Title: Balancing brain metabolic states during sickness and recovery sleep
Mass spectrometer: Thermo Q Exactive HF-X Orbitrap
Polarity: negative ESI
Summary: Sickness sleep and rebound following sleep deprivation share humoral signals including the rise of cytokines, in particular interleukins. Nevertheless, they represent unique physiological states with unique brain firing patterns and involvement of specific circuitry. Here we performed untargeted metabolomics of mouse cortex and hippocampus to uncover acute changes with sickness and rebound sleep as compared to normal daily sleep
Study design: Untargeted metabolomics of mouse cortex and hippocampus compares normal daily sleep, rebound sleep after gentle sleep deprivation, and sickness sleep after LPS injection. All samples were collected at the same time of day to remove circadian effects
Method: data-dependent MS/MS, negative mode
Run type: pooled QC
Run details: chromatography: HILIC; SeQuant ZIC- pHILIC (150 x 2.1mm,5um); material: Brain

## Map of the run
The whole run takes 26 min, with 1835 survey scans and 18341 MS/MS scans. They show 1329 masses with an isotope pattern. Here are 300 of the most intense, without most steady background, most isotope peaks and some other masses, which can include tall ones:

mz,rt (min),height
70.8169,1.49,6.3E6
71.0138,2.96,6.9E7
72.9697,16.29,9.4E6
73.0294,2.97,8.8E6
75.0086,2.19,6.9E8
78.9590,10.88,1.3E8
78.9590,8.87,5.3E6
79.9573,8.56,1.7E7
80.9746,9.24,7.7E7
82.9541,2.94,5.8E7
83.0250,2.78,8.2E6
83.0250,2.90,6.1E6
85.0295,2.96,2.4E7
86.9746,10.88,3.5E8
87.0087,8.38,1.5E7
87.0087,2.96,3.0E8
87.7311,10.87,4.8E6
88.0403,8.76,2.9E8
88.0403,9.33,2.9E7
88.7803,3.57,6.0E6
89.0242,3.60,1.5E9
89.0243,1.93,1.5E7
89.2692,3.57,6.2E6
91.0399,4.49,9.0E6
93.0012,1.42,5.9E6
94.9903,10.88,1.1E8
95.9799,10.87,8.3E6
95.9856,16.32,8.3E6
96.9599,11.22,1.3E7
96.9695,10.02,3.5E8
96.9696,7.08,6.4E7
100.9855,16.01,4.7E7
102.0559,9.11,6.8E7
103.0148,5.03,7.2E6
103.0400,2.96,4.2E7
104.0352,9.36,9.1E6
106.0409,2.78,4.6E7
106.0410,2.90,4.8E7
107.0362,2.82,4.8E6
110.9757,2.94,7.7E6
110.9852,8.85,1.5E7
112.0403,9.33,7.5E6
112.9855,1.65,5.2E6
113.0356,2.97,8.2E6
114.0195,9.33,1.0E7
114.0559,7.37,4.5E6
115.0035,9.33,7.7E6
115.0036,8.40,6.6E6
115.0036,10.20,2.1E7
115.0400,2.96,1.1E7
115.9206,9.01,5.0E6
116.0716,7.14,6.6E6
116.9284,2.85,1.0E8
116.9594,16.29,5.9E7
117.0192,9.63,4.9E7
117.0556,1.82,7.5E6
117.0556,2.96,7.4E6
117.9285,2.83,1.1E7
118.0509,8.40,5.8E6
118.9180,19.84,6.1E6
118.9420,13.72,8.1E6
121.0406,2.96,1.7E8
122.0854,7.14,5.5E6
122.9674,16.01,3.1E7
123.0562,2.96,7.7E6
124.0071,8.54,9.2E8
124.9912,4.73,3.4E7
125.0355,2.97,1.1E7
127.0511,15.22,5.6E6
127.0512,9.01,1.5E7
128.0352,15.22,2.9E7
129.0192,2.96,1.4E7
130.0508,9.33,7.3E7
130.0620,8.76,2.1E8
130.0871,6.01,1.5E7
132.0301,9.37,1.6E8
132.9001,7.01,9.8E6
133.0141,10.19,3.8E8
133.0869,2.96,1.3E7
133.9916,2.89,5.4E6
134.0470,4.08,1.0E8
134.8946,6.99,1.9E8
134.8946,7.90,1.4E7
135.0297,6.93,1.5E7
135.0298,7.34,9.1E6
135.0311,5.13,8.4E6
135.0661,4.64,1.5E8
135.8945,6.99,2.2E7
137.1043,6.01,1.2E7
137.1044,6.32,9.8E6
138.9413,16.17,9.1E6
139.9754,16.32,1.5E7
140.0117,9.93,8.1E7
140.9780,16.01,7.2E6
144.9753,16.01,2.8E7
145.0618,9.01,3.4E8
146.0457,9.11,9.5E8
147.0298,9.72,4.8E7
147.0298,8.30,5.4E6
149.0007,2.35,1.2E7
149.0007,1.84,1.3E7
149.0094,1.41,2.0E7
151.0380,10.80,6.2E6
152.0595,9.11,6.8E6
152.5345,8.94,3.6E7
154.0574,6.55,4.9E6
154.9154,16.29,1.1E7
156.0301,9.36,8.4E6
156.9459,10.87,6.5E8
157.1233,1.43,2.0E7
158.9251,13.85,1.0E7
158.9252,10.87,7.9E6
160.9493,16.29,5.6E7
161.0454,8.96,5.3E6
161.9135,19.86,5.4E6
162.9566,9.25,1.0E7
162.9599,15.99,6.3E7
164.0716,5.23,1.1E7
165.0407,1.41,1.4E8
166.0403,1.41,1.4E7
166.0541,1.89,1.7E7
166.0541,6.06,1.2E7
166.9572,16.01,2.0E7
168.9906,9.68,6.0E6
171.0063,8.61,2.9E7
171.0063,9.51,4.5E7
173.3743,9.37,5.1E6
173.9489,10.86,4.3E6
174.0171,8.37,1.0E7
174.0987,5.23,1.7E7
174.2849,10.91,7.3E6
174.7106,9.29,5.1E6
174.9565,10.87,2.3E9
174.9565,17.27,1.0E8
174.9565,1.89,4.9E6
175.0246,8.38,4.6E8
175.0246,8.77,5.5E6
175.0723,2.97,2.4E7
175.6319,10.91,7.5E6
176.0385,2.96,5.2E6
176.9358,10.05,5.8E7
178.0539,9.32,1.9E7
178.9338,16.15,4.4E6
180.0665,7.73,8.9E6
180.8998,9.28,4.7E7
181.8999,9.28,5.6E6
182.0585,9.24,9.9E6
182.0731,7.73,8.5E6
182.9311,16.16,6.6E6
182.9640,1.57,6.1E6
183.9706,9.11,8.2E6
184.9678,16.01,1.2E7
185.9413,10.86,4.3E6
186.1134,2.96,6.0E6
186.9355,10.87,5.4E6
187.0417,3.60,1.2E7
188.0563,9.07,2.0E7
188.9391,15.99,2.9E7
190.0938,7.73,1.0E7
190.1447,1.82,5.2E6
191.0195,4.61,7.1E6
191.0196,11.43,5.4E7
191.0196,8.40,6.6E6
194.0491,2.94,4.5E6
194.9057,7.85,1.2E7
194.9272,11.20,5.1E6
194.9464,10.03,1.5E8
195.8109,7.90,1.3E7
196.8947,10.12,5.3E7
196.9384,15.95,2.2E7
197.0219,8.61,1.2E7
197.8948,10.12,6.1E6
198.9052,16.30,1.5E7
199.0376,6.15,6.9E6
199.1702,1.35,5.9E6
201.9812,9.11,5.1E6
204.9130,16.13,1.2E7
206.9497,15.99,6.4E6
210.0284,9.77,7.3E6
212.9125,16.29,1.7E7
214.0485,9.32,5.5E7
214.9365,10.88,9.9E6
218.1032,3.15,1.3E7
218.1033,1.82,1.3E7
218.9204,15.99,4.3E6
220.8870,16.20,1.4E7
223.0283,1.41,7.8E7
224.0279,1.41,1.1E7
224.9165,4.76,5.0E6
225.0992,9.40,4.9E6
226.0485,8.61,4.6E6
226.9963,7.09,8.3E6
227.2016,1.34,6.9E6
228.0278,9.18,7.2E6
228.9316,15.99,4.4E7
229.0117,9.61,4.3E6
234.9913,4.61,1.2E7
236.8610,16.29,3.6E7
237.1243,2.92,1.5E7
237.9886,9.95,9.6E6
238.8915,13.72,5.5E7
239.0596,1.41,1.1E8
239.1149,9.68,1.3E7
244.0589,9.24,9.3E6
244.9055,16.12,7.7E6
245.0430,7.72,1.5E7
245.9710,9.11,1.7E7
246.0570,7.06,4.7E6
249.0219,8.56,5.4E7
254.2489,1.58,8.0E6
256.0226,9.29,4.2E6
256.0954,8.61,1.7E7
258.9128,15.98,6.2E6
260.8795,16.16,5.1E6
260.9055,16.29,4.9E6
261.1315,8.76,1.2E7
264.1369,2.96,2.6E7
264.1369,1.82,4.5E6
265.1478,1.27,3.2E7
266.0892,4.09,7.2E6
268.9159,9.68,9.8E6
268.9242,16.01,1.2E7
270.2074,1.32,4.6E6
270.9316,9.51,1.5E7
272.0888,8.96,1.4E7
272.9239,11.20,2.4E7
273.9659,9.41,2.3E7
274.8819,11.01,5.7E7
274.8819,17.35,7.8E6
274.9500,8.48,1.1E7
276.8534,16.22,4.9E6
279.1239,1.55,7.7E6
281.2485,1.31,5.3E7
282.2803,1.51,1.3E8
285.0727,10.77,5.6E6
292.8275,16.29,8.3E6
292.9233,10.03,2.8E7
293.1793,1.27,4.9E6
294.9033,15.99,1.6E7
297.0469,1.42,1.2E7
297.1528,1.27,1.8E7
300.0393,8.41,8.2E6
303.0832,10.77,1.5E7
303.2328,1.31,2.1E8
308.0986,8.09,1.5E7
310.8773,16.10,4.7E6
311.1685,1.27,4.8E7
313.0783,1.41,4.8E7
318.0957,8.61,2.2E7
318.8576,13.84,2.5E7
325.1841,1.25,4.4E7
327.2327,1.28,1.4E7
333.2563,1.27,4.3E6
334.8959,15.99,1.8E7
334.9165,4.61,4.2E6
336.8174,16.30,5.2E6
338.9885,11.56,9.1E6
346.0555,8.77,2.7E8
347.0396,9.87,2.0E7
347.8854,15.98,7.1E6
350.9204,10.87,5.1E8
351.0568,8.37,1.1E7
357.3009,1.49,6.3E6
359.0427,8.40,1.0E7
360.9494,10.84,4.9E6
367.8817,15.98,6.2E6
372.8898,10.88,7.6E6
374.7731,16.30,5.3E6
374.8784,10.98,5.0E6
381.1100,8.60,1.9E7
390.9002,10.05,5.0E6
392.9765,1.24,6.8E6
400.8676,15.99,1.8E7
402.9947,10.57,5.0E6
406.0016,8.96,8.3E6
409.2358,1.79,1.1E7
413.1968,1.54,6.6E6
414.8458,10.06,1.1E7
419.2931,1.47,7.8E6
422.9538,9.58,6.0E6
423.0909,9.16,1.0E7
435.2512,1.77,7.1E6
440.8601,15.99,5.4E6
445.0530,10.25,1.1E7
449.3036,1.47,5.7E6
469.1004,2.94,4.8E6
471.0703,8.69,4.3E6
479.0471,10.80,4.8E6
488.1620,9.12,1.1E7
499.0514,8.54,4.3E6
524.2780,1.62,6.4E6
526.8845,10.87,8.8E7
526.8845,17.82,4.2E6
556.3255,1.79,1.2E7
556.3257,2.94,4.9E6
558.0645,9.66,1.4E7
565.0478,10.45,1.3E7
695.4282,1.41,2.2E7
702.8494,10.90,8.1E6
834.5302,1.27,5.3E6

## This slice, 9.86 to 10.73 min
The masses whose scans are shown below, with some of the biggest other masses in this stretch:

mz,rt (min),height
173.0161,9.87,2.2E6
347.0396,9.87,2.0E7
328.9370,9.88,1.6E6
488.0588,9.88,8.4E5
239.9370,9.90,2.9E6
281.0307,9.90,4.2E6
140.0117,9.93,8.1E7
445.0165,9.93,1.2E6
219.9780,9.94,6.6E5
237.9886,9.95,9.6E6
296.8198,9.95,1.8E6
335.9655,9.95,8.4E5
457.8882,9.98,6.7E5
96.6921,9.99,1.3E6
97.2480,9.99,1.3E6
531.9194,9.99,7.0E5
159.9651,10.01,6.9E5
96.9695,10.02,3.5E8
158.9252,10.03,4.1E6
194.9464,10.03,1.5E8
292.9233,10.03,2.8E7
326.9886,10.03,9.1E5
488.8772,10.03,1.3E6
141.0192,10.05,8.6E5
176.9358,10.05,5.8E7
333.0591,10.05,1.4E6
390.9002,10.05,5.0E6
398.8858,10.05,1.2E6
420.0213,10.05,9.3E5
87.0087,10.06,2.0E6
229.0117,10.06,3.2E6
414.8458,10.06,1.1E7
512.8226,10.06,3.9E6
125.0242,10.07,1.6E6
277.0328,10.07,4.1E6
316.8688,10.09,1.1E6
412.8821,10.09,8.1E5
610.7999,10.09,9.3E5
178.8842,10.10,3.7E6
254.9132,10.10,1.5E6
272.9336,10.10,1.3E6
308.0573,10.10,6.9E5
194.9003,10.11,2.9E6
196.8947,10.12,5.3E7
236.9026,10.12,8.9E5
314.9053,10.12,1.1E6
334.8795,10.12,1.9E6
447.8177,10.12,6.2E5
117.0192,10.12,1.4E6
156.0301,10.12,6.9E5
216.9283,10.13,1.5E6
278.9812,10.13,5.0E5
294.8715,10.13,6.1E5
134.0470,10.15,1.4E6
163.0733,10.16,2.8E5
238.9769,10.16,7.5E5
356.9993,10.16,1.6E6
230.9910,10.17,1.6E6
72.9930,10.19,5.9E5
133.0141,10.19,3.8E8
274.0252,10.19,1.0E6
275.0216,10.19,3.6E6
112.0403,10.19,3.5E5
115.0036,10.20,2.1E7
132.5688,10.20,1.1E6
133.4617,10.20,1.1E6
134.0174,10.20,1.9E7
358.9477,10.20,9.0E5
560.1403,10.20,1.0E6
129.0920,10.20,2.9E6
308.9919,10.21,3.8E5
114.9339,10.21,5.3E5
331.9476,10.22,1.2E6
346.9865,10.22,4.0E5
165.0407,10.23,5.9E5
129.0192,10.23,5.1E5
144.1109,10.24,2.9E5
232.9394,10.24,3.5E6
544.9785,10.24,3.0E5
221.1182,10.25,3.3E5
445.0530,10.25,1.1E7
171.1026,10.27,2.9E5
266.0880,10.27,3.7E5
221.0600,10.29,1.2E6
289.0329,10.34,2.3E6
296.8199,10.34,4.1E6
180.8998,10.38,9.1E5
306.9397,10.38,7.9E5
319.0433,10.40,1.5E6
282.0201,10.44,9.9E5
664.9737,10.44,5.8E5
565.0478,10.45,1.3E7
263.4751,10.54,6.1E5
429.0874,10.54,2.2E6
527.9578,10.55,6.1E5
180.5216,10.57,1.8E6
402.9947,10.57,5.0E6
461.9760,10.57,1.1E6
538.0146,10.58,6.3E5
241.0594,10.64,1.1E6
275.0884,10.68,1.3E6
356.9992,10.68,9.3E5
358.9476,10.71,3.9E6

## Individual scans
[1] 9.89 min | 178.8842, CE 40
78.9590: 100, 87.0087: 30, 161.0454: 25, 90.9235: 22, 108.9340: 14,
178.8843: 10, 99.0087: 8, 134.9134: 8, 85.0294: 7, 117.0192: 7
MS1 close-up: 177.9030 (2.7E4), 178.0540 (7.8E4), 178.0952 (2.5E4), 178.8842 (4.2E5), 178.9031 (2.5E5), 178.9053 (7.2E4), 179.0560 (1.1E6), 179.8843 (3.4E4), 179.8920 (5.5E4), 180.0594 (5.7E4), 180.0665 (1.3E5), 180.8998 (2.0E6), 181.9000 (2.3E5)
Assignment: No formula scored well. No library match. The spectrum may be mixed.

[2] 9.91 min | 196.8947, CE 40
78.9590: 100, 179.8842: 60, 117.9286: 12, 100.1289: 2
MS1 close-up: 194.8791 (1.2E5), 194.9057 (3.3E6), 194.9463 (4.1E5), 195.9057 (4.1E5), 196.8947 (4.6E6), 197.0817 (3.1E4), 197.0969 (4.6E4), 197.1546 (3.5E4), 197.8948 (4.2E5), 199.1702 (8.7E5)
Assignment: Reads as inorganic or metal-containing ion.

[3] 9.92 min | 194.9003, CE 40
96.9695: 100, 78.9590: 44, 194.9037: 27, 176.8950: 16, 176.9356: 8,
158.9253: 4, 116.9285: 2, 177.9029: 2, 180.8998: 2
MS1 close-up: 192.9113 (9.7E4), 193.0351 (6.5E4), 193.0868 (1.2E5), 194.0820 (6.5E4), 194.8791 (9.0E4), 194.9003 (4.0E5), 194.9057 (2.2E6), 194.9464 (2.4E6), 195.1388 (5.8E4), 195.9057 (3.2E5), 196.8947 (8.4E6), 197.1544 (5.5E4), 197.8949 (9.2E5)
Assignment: Reads as inorganic or metal-containing ion. The spectrum may be mixed.

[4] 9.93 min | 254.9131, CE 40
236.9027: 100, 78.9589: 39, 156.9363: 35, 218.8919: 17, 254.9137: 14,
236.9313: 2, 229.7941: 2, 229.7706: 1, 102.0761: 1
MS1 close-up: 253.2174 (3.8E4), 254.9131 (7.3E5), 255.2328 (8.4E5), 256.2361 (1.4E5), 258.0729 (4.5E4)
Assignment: Reads as inorganic or metal-containing ion. The spectrum may be mixed.

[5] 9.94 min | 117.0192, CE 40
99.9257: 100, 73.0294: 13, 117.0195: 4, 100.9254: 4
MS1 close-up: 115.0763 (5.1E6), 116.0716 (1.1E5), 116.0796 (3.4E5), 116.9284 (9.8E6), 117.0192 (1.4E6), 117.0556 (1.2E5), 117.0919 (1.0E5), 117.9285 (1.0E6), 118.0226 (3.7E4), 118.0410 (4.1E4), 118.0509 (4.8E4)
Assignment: Composition C4H5O4-; not identified further. The spectrum may be mixed.

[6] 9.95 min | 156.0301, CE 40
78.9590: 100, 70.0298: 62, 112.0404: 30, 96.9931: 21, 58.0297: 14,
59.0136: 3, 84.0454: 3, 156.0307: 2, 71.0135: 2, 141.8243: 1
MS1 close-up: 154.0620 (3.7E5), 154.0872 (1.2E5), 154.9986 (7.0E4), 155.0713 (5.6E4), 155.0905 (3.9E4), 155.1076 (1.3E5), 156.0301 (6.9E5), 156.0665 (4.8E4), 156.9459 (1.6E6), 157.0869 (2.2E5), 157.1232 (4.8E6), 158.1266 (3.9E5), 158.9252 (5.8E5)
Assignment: Ion C6H6NO4-, likely [M-H]- of C6H7NO4; structure open.
Chance of each structure for C6H7NO4 [M-H]-:
N-(2,5-dioxooxolan-3-yl)acetamide, CC(=O)NC1CC(=O)OC1=O 0.19
CC(=O)N1C(=O)CC1C(=O)O (in silico) 0.04
CC(=O)NC(=O)C=CC(=O)O (in silico) 0.03
not listed 0.74
Annotated peaks:
58.0297: C2H4NO-
70.0298: C3H4NO-
96.9931: C4HO3-
112.0404: C5H6NO2-
156.0307: C6H6NO4- (precursor)

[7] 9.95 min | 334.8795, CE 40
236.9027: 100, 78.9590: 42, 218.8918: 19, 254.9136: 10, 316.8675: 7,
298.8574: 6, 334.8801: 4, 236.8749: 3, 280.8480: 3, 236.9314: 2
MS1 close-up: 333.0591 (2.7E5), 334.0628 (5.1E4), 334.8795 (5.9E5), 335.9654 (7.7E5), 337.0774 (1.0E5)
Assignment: Reads as inorganic or metal-containing ion.

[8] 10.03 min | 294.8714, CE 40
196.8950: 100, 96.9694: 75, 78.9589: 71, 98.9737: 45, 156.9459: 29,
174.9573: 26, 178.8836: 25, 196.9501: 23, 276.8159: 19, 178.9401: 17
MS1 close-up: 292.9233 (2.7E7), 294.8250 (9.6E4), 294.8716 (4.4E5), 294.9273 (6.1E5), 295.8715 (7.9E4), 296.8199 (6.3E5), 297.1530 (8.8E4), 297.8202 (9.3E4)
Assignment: Reads as inorganic or metal-containing ion. The spectrum may be mixed.

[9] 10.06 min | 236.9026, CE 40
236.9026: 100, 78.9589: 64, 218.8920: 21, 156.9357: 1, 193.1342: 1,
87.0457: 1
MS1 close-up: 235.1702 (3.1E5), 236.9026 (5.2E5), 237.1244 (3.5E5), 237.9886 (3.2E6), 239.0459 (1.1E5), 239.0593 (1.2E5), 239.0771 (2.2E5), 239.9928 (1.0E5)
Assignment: Reads as inorganic or metal-containing ion.

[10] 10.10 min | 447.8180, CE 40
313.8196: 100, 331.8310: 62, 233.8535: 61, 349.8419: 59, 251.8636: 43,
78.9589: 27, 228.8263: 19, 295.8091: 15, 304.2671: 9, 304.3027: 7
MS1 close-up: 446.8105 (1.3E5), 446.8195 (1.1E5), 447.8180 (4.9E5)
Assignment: Reads as inorganic or metal-containing ion.

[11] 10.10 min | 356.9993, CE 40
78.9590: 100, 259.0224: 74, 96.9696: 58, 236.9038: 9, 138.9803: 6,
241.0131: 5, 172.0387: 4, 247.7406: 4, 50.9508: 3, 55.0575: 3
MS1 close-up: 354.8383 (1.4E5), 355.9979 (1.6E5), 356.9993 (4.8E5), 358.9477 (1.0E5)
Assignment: Composition C6H15O13P2-; not identified further.
Annotated peaks:
78.9590: O3P-
96.9696: H2O4P-
138.9803: C2H4O5P-
259.0224: C6H12O9P-

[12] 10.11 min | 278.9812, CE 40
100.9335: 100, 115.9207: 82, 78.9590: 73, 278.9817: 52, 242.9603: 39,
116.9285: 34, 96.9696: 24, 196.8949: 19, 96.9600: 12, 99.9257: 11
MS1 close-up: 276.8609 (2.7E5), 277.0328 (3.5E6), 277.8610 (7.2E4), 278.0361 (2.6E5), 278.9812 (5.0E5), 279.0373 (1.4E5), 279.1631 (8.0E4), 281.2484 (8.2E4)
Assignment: Reads as inorganic or metal-containing ion.

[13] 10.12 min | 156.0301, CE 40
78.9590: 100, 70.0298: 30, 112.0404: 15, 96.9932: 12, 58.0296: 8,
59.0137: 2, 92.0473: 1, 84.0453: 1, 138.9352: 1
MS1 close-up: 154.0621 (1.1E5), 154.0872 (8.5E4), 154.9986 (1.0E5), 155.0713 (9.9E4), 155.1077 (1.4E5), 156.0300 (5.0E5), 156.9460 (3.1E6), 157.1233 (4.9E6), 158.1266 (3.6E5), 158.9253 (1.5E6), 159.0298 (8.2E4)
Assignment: Ion C6H6NO4-, likely [M-H]- of C6H7NO4; structure open. Some main peaks are unassigned, so the spectrum may be mixed.

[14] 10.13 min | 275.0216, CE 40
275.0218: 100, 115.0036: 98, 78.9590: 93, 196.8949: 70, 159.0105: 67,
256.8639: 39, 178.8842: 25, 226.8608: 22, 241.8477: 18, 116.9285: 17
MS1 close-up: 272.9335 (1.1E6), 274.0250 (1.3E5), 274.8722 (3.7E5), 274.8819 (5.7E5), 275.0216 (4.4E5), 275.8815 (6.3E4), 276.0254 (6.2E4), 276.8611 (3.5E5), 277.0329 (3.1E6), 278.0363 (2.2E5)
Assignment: Reads as inorganic or metal-containing ion. The spectrum may be mixed.

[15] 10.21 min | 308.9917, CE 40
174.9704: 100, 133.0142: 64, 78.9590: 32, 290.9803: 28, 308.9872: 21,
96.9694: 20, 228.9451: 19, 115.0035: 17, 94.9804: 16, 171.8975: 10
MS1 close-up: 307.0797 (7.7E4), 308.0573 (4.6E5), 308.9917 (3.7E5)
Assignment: Losses from the precursor: H2O to 290.9803. Low-mass fragments fit 115.0035 C4H3O4-. No formula scored well. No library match.

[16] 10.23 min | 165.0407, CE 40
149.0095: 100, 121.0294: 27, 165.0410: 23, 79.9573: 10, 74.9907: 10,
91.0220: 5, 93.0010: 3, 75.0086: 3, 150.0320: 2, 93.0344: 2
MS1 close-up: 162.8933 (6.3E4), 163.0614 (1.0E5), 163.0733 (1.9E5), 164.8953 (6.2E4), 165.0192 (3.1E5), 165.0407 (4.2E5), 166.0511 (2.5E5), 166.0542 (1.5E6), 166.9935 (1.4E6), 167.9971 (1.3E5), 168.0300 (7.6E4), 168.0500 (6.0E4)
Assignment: Tentative formulas, best first: C6H13OS2-, score 0.47. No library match.

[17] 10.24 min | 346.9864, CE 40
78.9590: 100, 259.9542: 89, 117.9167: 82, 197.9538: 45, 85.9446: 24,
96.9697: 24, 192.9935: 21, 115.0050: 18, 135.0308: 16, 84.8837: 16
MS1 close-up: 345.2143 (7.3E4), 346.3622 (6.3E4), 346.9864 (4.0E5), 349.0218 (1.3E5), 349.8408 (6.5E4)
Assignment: Reads as inorganic or metal-containing ion.

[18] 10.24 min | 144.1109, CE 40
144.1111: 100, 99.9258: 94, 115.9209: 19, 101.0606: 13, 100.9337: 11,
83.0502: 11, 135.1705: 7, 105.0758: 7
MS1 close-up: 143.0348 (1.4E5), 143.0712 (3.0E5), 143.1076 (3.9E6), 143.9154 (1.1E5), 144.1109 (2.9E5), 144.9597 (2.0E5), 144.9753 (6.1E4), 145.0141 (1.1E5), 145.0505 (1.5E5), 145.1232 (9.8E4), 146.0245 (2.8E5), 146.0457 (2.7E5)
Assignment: Tentative composition C8H15O2-. The selected precursor is its M+1 isotope peak.

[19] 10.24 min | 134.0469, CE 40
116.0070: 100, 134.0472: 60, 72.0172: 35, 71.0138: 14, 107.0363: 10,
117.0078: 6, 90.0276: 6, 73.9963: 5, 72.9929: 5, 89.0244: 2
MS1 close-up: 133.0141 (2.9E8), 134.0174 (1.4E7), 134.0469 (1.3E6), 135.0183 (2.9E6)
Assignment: Composition C5H4N5-; not identified further. Some main peaks are unassigned, so the spectrum may be mixed. The spectrum may be mixed.

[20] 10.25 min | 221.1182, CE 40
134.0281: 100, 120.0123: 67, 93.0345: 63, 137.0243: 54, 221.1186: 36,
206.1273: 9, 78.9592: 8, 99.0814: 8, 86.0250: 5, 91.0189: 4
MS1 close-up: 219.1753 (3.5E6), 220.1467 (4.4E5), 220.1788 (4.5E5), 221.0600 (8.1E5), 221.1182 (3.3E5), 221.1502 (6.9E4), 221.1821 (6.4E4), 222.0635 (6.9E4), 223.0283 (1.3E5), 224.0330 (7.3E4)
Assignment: Ion C13H17O3-, likely [M-H]- of C13H18O3; structure open. The spectrum may be mixed.

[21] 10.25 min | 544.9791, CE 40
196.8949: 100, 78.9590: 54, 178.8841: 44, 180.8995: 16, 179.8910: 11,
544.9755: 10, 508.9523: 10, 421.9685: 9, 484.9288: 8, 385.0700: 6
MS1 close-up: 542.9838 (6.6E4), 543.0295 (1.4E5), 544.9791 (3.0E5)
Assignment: Reads as inorganic or metal-containing ion.

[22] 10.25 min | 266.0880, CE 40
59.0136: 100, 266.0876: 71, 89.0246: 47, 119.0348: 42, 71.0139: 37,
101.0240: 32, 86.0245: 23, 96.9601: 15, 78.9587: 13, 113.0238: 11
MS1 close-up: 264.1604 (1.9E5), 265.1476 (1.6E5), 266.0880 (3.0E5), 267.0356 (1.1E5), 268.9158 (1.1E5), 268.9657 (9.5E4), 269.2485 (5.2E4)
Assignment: Composition C9H16NO8-; not identified further.
Annotated peaks:
59.0136: C2H3O2-
71.0139: C3H3O2-
86.0245: C3H4NO2-
89.0246: C3H5O3-
101.0240: C4H5O3-
113.0238: C5H5O3-
119.0348: C4H7O4-
266.0876: C9H16NO8- (precursor)

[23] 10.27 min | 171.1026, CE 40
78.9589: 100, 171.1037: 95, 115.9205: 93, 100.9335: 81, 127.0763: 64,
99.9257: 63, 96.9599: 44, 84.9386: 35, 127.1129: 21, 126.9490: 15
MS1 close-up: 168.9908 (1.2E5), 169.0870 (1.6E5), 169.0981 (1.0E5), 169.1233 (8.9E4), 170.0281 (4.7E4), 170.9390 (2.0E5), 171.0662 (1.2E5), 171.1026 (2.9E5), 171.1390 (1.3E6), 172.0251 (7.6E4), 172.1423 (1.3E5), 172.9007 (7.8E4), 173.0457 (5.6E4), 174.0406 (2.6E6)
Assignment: Tentative composition C9H15O3-. The spectrum may be mixed.

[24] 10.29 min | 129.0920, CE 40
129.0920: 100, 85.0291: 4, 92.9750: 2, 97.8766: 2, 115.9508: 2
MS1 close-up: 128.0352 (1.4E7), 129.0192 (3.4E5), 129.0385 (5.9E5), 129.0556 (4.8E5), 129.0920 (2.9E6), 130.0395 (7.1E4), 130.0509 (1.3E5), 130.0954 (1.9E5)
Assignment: Ion C7H13O2-, likely [M-H]- of C7H14O2; structure open.

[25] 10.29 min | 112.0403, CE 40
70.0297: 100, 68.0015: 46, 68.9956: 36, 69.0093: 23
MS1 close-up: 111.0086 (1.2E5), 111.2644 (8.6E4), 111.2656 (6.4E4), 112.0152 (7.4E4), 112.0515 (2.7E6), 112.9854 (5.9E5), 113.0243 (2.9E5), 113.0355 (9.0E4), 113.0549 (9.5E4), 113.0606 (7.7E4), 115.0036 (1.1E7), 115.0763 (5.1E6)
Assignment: Ion C5H6NO2-, likely [M-H]- of C5H7NO2; structure open. The spectrum may be mixed.

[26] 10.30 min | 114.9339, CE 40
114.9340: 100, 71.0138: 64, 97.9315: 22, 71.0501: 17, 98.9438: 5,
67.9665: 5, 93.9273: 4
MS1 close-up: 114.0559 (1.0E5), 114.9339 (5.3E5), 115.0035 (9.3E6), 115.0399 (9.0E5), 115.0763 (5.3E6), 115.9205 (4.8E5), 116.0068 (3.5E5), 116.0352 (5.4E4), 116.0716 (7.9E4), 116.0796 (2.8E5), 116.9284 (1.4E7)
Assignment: No formula scored well. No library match. The spectrum may be mixed.

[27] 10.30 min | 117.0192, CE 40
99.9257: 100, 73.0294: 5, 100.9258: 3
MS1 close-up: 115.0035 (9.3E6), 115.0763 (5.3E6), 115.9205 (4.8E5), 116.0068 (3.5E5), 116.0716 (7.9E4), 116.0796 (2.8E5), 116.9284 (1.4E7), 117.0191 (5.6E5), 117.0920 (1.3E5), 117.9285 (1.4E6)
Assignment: Composition C4H5O4-; not identified further. The spectrum may be mixed.

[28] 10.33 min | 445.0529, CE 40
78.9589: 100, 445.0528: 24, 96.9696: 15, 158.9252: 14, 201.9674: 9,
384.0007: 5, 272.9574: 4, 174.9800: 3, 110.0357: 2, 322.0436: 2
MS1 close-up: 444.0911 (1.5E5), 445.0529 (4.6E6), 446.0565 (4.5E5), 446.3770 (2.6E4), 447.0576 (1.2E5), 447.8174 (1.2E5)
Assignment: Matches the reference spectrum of Cdp-ethanolamine. Formula C11H20N4O11P2, ion [M-H]-, structure Nc1ccn(C2OC(COP(=O)(O)OP(=O)(O)OCCN)C(O)C2O)c(=O)n1.
Annotated peaks:
78.9589: O3P- metaphosphate
96.9696: H2O4P- dihydrogen phosphate
110.0357: C4H4N3O-
174.9800: C5H4O5P-
201.9674: C2H6NO6P2-
272.9574: C5H7O9P2-
322.0436: C9H13N3O8P-
384.0007: C9H12N3O10P2-
445.0528: C11H19N4O11P2- (precursor)

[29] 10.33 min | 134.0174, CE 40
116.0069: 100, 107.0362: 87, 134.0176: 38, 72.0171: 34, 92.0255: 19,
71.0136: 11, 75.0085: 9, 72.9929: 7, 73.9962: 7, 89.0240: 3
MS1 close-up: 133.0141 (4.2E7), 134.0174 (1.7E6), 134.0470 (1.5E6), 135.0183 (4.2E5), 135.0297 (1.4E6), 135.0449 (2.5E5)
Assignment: Composition C4H5O5-; not identified further. The selected precursor is its M+1 isotope peak.

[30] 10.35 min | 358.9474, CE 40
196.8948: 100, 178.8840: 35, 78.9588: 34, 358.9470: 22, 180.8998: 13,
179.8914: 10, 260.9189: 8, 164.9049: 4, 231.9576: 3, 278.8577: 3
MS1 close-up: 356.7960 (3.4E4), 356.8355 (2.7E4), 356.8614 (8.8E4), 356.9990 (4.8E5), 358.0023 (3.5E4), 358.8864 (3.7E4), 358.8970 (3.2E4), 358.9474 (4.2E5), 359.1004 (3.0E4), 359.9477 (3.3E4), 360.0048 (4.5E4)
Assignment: Reads as inorganic or metal-containing ion.

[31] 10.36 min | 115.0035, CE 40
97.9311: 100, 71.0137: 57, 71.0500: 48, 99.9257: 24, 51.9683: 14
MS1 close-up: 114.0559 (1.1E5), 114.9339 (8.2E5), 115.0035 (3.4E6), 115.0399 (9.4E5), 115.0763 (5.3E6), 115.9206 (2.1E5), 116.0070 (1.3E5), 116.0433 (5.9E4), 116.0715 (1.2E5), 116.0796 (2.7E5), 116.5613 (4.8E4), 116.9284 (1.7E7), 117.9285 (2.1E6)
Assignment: Ion C4H3O4-, likely [M-H]- of C4H4O4; structure open. The spectrum may be mixed.

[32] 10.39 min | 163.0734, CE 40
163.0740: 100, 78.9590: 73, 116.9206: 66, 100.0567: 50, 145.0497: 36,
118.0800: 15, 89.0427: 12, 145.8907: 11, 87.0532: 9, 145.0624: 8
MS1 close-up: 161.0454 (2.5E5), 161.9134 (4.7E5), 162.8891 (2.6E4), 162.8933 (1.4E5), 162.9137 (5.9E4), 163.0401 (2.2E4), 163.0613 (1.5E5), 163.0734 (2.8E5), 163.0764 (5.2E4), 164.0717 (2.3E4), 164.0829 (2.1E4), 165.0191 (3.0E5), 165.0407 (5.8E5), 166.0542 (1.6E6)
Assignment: No formula scored well. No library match. The spectrum may be mixed.

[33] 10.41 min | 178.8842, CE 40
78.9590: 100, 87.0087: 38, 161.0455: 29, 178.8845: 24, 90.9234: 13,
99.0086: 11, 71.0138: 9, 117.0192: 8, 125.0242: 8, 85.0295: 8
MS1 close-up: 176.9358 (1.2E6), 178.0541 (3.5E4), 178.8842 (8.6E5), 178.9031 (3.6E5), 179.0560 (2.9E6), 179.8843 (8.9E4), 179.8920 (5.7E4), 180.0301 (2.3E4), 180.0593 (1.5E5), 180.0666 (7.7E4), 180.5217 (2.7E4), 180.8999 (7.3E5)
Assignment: No formula scored well. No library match. The spectrum may be mixed.

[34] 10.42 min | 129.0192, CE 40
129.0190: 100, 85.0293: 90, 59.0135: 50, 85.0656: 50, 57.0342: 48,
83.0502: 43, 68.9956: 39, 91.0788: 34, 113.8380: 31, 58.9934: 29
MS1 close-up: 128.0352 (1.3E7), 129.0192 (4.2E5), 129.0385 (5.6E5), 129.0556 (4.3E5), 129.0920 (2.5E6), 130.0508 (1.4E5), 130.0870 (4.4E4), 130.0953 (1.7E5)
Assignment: Composition C5H5O4-; not identified further. The spectrum may be mixed.

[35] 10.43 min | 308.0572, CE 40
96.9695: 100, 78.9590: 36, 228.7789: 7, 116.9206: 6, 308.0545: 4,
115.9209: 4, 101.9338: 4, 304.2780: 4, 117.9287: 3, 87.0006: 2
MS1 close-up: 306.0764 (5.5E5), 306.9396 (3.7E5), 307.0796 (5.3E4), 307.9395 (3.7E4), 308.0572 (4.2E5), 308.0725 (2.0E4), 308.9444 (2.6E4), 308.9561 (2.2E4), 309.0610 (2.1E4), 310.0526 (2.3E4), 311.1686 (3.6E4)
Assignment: Reads as inorganic or metal-containing ion.

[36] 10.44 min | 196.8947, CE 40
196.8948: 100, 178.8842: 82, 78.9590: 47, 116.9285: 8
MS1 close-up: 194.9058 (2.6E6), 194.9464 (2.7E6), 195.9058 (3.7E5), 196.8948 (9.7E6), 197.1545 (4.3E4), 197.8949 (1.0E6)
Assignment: Reads as inorganic or metal-containing ion.

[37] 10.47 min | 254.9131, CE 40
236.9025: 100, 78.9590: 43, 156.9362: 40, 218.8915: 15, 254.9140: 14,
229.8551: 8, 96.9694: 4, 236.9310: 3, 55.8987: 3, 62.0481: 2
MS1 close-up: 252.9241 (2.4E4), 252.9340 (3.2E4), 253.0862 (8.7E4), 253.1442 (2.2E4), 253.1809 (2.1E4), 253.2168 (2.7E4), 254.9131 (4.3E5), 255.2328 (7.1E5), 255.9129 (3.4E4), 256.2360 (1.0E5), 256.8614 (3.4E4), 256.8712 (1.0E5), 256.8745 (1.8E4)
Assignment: Reads as inorganic or metal-containing ion. The spectrum may be mixed.

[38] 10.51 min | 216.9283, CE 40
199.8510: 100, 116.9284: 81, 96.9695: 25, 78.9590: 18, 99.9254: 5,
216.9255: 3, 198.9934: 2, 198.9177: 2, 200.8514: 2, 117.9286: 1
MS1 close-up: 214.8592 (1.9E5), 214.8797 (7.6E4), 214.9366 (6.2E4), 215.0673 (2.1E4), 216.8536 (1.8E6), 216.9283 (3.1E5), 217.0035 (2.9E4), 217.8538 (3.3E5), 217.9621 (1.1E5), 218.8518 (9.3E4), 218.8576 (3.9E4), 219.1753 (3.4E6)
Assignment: Reads as inorganic or metal-containing ion. The spectrum may be mixed.

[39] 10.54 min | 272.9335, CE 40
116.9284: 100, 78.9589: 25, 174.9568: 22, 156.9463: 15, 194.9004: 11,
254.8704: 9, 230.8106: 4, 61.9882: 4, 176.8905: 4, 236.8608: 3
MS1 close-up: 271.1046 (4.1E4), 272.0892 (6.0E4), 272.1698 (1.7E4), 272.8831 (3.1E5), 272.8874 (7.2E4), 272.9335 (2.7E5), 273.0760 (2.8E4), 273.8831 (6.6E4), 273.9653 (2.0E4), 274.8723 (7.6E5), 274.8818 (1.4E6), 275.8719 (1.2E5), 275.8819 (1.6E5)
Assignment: Reads as inorganic or metal-containing ion. The spectrum may be mixed.

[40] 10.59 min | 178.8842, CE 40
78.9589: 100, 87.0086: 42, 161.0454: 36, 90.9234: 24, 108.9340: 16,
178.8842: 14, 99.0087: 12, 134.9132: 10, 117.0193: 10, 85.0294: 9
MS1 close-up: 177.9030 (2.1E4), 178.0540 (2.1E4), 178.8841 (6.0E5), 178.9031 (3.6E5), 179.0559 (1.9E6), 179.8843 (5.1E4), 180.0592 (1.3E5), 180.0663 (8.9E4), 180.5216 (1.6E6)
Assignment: No formula scored well. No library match. The spectrum may be mixed.

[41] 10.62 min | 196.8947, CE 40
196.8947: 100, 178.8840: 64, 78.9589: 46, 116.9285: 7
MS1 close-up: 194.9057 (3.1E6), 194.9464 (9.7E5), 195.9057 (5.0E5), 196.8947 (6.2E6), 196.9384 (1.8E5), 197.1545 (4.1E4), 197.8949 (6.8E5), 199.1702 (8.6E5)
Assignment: Reads as inorganic or metal-containing ion.

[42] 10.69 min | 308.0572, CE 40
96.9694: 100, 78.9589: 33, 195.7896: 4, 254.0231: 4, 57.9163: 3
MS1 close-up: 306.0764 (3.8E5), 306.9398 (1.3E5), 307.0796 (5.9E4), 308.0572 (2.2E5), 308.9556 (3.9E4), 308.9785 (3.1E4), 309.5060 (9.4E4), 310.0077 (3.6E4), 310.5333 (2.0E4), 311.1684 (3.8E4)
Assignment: Composition C7H19NO8PS-; not identified further.
Annotated peaks:
78.9589: O3P-
96.9694: H2O4P-

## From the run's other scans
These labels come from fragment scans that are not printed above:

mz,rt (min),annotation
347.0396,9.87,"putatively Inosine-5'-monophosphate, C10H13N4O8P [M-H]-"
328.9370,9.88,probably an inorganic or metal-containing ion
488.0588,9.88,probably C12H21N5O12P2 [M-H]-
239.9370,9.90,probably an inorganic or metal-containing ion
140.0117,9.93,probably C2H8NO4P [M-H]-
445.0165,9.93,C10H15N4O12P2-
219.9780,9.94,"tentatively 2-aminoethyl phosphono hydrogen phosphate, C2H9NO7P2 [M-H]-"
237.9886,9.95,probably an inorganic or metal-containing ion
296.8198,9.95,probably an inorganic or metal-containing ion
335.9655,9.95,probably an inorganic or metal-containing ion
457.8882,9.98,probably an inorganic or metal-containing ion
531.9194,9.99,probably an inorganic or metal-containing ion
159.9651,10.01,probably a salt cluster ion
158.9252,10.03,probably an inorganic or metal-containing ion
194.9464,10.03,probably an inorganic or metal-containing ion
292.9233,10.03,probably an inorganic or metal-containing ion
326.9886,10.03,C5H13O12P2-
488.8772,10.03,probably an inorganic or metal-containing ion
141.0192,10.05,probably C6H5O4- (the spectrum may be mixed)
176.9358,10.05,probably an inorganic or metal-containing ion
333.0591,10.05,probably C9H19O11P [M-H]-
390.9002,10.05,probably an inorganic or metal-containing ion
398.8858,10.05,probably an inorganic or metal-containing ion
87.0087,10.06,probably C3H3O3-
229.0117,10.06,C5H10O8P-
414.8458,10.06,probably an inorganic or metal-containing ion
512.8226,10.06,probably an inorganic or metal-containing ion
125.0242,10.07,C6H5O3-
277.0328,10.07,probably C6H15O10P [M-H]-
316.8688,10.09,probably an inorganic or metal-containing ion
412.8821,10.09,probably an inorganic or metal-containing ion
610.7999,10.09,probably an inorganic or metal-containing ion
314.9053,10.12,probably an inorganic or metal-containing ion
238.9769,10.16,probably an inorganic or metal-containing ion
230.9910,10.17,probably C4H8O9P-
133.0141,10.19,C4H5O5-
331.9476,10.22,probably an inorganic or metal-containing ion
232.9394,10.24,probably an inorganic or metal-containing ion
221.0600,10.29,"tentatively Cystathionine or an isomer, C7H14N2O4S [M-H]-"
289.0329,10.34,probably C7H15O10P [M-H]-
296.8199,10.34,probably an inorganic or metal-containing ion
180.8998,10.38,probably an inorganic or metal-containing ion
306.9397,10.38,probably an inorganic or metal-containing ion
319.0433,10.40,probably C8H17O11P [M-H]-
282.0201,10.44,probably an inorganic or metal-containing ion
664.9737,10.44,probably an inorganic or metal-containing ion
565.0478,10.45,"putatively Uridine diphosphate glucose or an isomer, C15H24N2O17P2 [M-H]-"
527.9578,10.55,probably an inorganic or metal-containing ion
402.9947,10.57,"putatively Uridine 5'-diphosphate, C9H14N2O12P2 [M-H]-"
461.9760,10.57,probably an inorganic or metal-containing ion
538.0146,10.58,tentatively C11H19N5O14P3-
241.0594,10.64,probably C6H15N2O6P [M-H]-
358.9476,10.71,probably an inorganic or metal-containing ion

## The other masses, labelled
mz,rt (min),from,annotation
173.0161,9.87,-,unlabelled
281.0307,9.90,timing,probably [2M-H]- of the molecule that gives 140.0117 (C2H8NO4P)
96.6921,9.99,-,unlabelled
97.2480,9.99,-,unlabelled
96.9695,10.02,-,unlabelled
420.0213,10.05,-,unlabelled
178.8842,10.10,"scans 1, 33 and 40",unlabelled
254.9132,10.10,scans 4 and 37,probably an inorganic or metal-containing ion
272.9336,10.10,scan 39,probably an inorganic or metal-containing ion
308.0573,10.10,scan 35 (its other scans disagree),probably an inorganic or metal-containing ion
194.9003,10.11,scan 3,probably an inorganic or metal-containing ion
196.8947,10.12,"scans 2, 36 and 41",probably an inorganic or metal-containing ion
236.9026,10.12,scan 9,probably an inorganic or metal-containing ion
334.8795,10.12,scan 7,probably an inorganic or metal-containing ion
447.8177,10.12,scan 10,probably an inorganic or metal-containing ion
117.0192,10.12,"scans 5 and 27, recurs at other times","probably C4H5O4- (the spectrum may be mixed) (perhaps background, or a peak's tail)"
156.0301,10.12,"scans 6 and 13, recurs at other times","probably C6H7NO4 [M-H]- (perhaps background, or a peak's tail)"
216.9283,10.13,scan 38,probably an inorganic or metal-containing ion
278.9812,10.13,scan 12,probably an inorganic or metal-containing ion
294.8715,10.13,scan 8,probably an inorganic or metal-containing ion
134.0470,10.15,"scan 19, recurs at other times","probably C5H4N5- (the spectrum may be mixed) (perhaps background, or a peak's tail)"
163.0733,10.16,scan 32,unlabelled
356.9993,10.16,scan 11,C6H15O13P2-
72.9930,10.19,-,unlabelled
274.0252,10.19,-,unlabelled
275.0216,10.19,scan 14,probably an inorganic or metal-containing ion
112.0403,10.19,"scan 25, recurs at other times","probably C5H7NO2 [M-H]- (the spectrum may be mixed) (perhaps background, or a peak's tail)"
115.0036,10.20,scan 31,probably C4H4O4 [M-H]- (the spectrum may be mixed)
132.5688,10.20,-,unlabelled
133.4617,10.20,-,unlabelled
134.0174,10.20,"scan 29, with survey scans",probably an isotope peak of 133.0141
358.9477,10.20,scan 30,probably an inorganic or metal-containing ion
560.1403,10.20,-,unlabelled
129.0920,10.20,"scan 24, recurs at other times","probably C7H14O2 [M-H]- (perhaps background, or a peak's tail)"
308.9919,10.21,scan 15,unlabelled
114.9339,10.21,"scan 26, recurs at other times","unlabelled (perhaps background, or a peak's tail)"
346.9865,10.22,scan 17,probably an inorganic or metal-containing ion
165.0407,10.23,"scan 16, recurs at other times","unlabelled (perhaps background, or a peak's tail)"
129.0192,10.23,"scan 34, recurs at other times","probably C5H5O4- (the spectrum may be mixed) (perhaps background, or a peak's tail)"
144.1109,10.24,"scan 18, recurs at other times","perhaps an isotope peak of C8H15O2- (perhaps background, or a peak's tail)"
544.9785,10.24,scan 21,probably an inorganic or metal-containing ion
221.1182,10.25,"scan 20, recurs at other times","probably C13H18O3 [M-H]- (the spectrum may be mixed) (perhaps background, or a peak's tail)"
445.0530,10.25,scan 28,"putatively Cdp-ethanolamine, C11H20N4O11P2 [M-H]-"
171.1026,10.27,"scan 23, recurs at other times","tentatively C9H15O3- (the spectrum may be mixed) (perhaps background, or a peak's tail)"
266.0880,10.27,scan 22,C9H16NO8-
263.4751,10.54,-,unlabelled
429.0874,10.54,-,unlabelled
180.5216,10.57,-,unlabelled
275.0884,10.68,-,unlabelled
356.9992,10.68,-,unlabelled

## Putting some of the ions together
- At 9.93 min, 2 masses probably come from one molecule, C2H8NO4P: 140.0117 [M-H]- and 281.0307 [2M-H]-.